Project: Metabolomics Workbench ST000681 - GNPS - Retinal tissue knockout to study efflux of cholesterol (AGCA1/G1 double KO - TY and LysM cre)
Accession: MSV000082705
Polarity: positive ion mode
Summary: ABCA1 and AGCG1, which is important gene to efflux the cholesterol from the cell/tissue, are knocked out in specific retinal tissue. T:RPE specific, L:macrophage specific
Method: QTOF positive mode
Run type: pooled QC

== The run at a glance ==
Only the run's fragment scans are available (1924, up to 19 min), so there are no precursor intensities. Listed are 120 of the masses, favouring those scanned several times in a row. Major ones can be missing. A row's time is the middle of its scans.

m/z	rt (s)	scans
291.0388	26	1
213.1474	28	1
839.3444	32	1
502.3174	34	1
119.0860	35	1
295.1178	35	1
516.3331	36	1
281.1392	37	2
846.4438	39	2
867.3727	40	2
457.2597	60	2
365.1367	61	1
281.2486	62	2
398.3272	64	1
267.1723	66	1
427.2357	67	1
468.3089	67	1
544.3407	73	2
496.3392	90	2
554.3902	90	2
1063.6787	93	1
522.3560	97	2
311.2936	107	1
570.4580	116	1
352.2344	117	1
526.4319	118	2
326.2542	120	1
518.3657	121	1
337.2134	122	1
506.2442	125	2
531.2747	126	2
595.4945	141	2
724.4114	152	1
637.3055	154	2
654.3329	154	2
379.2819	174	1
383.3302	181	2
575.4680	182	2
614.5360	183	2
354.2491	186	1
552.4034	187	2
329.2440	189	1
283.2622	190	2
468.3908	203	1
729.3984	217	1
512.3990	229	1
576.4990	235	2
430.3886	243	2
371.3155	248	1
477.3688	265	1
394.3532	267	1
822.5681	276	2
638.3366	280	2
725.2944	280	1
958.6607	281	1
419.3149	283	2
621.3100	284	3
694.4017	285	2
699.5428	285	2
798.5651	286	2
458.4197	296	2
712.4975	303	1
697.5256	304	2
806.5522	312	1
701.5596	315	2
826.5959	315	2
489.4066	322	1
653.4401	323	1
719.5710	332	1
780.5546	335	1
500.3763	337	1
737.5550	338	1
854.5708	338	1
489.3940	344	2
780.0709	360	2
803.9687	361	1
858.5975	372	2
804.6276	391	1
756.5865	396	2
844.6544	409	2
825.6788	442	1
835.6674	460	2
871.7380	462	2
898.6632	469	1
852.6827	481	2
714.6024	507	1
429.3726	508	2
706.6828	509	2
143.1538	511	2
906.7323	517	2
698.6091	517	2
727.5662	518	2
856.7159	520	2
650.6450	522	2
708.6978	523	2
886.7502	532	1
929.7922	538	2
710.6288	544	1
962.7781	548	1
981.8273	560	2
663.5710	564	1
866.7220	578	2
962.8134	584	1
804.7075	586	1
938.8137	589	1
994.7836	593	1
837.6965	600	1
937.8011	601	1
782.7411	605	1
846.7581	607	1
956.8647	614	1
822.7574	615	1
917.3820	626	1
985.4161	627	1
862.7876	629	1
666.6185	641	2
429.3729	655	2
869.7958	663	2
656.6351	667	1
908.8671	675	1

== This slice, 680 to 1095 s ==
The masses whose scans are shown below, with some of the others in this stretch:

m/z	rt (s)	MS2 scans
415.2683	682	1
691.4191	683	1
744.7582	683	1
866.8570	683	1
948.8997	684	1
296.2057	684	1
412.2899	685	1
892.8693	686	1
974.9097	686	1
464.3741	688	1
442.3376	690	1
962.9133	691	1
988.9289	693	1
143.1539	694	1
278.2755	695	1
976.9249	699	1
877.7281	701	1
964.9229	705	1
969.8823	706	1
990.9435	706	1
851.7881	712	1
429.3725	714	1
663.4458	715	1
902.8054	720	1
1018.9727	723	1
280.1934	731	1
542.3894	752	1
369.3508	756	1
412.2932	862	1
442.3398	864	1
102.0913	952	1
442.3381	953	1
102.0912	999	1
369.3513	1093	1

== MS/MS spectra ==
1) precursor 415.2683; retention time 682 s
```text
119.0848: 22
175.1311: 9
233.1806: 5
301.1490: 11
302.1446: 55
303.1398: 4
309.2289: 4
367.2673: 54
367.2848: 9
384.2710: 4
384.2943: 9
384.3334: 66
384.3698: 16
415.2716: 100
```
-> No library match. No formula scored well. Fragments with one fitting formula: 119.0848 C9H11+.

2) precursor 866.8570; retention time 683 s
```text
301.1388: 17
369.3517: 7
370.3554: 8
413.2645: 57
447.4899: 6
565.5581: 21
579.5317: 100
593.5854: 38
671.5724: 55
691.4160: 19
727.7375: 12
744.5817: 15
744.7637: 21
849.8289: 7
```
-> Best ion formula, uncertain: C55H112NO5+.

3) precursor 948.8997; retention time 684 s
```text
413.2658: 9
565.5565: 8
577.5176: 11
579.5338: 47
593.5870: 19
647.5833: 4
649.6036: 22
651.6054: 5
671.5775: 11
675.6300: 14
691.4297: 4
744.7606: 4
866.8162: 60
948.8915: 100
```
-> Ion formula C60H118NO6+; adduct and structure open. Class: Glycerolipids.
Peaks:
  m/z 565.5565 C37H73O3+
  m/z 577.5176 C37H69O4+
  m/z 579.5338 C37H71O4+
  m/z 593.5870 C39H77O3+
  m/z 675.6300 C44H83O4+
  m/z 744.7606 C50H98NO2+
  m/z 866.8162 C54H108NO6+ (C6H10 lost)
  m/z 948.8915 C60H118NO6+ (precursor)

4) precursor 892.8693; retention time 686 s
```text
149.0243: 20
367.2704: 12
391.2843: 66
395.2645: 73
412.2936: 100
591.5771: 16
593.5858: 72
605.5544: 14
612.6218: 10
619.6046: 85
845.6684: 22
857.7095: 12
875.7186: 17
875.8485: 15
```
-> Best ion formula, uncertain: C57H114NO5+.

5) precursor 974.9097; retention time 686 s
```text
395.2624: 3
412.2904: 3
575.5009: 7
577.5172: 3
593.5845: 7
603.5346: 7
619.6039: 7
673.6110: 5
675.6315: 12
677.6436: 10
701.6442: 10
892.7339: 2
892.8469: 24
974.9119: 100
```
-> Ion formula C62H120NO6+; adduct and structure open. Class: Glycerolipids.
Peaks:
  m/z 575.5009 C37H67O4+
  m/z 577.5172 C37H69O4+
  m/z 593.5845 C39H77O3+
  m/z 603.5346 C39H71O4+
  m/z 619.6039 C41H79O3+
  m/z 673.6110 C44H81O4+
  m/z 675.6315 C44H83O4+
  m/z 677.6436 C44H85O4+
  m/z 701.6442 C46H85O4+
  m/z 892.8469 C60H110NO3+
  m/z 974.9119 C62H120NO6+ (precursor)

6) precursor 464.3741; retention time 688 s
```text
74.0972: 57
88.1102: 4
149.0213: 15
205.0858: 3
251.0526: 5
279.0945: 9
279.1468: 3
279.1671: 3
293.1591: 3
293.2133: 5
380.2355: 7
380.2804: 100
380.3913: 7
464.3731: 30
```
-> Best ion formula, uncertain: C28H50NO4+. This scan alone may not settle the call.
Peaks:
  m/z 74.0972 C4H12N+
  m/z 380.2804 C22H38NO4+ (C6H12 lost)
  m/z 464.3731 C28H50NO4+ (precursor)

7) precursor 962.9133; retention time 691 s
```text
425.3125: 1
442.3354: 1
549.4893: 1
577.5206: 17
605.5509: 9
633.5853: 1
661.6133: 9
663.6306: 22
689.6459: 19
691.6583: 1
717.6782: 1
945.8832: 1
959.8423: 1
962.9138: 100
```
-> [M+NH4]+ of TG 58:1, C61H116O6 (rule-based lipid annotation). Only the total of carbons and double bonds is known.
Peaks:
  m/z 577.5206 C37H69O4+
  m/z 605.5509 C39H73O4+
  m/z 661.6133 C43H81O4+
  m/z 663.6306 C43H83O4+
  m/z 689.6459 C45H85O4+
  m/z 962.9138 C61H120NO6+ (precursor)

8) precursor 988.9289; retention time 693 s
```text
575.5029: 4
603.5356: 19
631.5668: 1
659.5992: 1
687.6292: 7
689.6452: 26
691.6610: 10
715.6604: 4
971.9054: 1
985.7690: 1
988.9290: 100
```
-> triacylglycerol; TG 60:2; C63H118O6; [M+NH4]+.
Peaks:
  m/z 575.5029 C37H67O4+
  m/z 603.5356 C39H71O4+
  m/z 631.5668 C41H75O4+
  m/z 659.5992 C43H79O4+
  m/z 687.6292 C45H83O4+
  m/z 689.6452 C45H85O4+
  m/z 691.6610 C45H87O4+
  m/z 715.6604 C47H87O4+
  m/z 971.9054 C63H119O6+ (NH3 lost)
  m/z 988.9290 C63H122NO6+ (precursor)

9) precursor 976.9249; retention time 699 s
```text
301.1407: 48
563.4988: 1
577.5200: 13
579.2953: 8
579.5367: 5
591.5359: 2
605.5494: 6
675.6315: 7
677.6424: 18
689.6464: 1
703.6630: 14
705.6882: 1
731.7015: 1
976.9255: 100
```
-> Lipid: TG 59:1 (C62H118O6, [M+NH4]+).
Peaks:
  m/z 577.5200 C37H69O4+
  m/z 579.5367 C37H71O4+
  m/z 591.5359 C38H71O4+
  m/z 605.5494 C39H73O4+
  m/z 675.6315 C44H83O4+
  m/z 677.6424 C44H85O4+
  m/z 703.6630 C46H87O4+
  m/z 976.9255 C62H122NO6+ (precursor)

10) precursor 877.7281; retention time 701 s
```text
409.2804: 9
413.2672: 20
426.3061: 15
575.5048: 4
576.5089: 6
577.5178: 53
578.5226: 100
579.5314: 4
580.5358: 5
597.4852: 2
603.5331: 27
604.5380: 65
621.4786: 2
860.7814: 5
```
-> Best ion formula, uncertain: C55H98NaO6+.

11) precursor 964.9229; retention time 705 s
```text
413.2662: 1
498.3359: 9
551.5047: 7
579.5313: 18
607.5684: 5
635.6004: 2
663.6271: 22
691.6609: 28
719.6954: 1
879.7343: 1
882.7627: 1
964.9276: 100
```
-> Ion formula C61H122NO6+; adduct and structure open. Class: Glycerolipids.
Peaks:
  m/z 551.5047 C35H67O4+
  m/z 579.5313 C37H71O4+
  m/z 607.5684 C39H75O4+
  m/z 635.6004 C41H79O4+
  m/z 663.6271 C43H83O4+
  m/z 691.6609 C45H87O4+
  m/z 964.9276 C61H122NO6+ (precursor)

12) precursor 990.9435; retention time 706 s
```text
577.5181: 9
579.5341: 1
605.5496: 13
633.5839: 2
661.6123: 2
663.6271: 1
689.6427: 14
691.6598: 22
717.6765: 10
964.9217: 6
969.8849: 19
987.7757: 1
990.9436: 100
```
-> Ion formula C63H124NO6+; adduct and structure open. Class: Glycerolipids.
Peaks:
  m/z 577.5181 C37H69O4+
  m/z 605.5496 C39H73O4+
  m/z 633.5839 C41H77O4+
  m/z 661.6123 C43H81O4+
  m/z 663.6271 C43H83O4+
  m/z 689.6427 C45H85O4+
  m/z 691.6598 C45H87O4+
  m/z 717.6765 C47H89O4+
  m/z 964.9217 C61H122NO6+ (C2H2 lost)
  m/z 990.9436 C63H124NO6+ (precursor)

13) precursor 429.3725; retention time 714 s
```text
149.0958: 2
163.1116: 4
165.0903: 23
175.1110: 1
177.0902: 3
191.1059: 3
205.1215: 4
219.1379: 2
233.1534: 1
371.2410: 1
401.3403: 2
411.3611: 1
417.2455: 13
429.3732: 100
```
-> Ion formula C29H49O2+; adduct and structure open. Class: Prenol lipids.
Peaks:
  m/z 149.0958 C10H13O+
  m/z 163.1116 C11H15O+
  m/z 165.0903 C10H13O2+
  m/z 175.1110 C12H15O+
  m/z 177.0902 C11H13O2+
  m/z 191.1059 C12H15O2+
  m/z 205.1215 C13H17O2+
  m/z 219.1379 C14H19O2+
  m/z 233.1534 C15H21O2+
  m/z 401.3403 C27H45O2+ (C2H4 lost)
  m/z 411.3611 C29H47O+ (H2O lost)
  m/z 429.3732 C29H49O2+ (precursor)
Candidates for C29H48O2 [M+H]+, with the chance of each:
  Cc1c(C)c2c(c(C)c1O)CCC(C)(C=CCC(C)CCCC(C)CCCC(C)C)O2: 0.26
  something else: 0.74

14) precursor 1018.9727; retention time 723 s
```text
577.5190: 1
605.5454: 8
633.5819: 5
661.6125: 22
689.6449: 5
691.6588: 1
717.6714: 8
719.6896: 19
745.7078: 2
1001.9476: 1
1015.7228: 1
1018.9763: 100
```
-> Lipid: TG 62:1 (C65H124O6, [M+NH4]+).
Peaks:
  m/z 577.5190 C37H69O4+
  m/z 605.5454 C39H73O4+
  m/z 633.5819 C41H77O4+
  m/z 661.6125 C43H81O4+
  m/z 689.6449 C45H85O4+
  m/z 717.6714 C47H89O4+
  m/z 719.6896 C47H91O4+
  m/z 745.7078 C49H93O4+
  m/z 1018.9763 C65H128NO6+ (precursor)

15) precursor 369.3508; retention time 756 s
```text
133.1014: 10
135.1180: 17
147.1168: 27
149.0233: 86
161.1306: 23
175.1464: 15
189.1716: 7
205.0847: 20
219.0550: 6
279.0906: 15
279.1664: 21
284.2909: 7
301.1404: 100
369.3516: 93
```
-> Ion formula C27H45+; adduct and structure open. This scan alone may not settle the call. Some main peaks are unassigned, so the spectrum may be mixed.

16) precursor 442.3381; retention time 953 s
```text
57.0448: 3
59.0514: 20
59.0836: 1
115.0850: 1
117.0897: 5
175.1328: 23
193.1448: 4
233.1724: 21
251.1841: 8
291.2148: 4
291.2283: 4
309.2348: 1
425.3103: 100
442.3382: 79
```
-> Likely PPG (7), CC(O)COC(C)COC(C)COC(C)COC(C)COC(C)COC(C)CO or a close isomer (C21H44O8, [M+NH4]+). Class: Organooxygen compounds.
Peaks:
  m/z 117.0897 C6H13O2+
  m/z 175.1328 C9H19O3+
  m/z 251.1841 C12H27O5+
  m/z 425.3103 C21H45O8+ (NH3 lost)
  m/z 442.3382 C21H48NO8+ (precursor)
Candidates for C21H44O8 [M+NH4]+, with the chance of each:
  PPG (7), CC(O)COC(C)COC(C)COC(C)COC(C)COC(C)COC(C)CO: 0.21
  CC(O)COCC(C)OCC(C)OCC(C)OCC(C)OCC(C)OCC(C)O: 0.07
  OCCCOCCCOCCCOCCCOCCCOCCCOCCCO: 0.06
  something else: 0.66

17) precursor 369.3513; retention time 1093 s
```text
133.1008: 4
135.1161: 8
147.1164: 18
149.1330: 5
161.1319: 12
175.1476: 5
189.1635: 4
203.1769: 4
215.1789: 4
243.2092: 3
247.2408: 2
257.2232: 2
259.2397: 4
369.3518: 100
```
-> Ion formula C27H45+; adduct and structure open. Class: Steroids and steroid derivatives.
Peaks:
  m/z 133.1008 C10H13+
  m/z 135.1161 C10H15+
  m/z 147.1164 C11H15+
  m/z 149.1330 C11H17+
  m/z 161.1319 C12H17+
  m/z 175.1476 C13H19+
  m/z 189.1635 C14H21+
  m/z 215.1789 C16H23+
  m/z 243.2092 C18H27+
  m/z 247.2408 C18H31+
  m/z 369.3518 C27H45+ (precursor)

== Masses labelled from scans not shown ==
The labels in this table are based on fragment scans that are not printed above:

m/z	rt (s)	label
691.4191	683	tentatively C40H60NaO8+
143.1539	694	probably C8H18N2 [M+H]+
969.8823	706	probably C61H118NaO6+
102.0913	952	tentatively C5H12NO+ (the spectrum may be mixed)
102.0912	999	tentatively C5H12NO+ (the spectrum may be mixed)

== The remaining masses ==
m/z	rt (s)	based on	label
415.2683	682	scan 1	unassigned
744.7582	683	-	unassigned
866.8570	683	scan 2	tentatively C55H112NO5+
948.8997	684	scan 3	C60H118NO6+
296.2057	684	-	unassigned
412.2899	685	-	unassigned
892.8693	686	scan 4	tentatively C57H114NO5+
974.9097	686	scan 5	C62H120NO6+
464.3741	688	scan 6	tentatively C28H50NO4+
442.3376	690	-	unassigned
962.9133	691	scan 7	TG 58:1, C61H116O6 [M+NH4]+
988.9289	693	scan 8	TG 60:2, C63H118O6 [M+NH4]+
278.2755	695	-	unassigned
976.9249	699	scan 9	TG 59:1, C62H118O6 [M+NH4]+
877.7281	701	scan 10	tentatively C55H98NaO6+
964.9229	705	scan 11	C61H122NO6+
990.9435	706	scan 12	C63H124NO6+
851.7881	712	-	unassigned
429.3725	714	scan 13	C29H49O2+
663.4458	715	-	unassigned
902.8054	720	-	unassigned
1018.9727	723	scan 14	TG 62:1, C65H124O6 [M+NH4]+
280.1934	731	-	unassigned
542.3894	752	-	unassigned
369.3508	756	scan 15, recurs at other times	probably C27H45+ (the spectrum may be mixed) (perhaps background, or a peak's tail)
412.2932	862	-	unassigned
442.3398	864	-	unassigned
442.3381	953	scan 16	likely PPG (7) or an isomer, C21H44O8 [M+NH4]+, usually a lab contaminant
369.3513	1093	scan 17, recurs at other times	C27H45+ (perhaps background, or a peak's tail)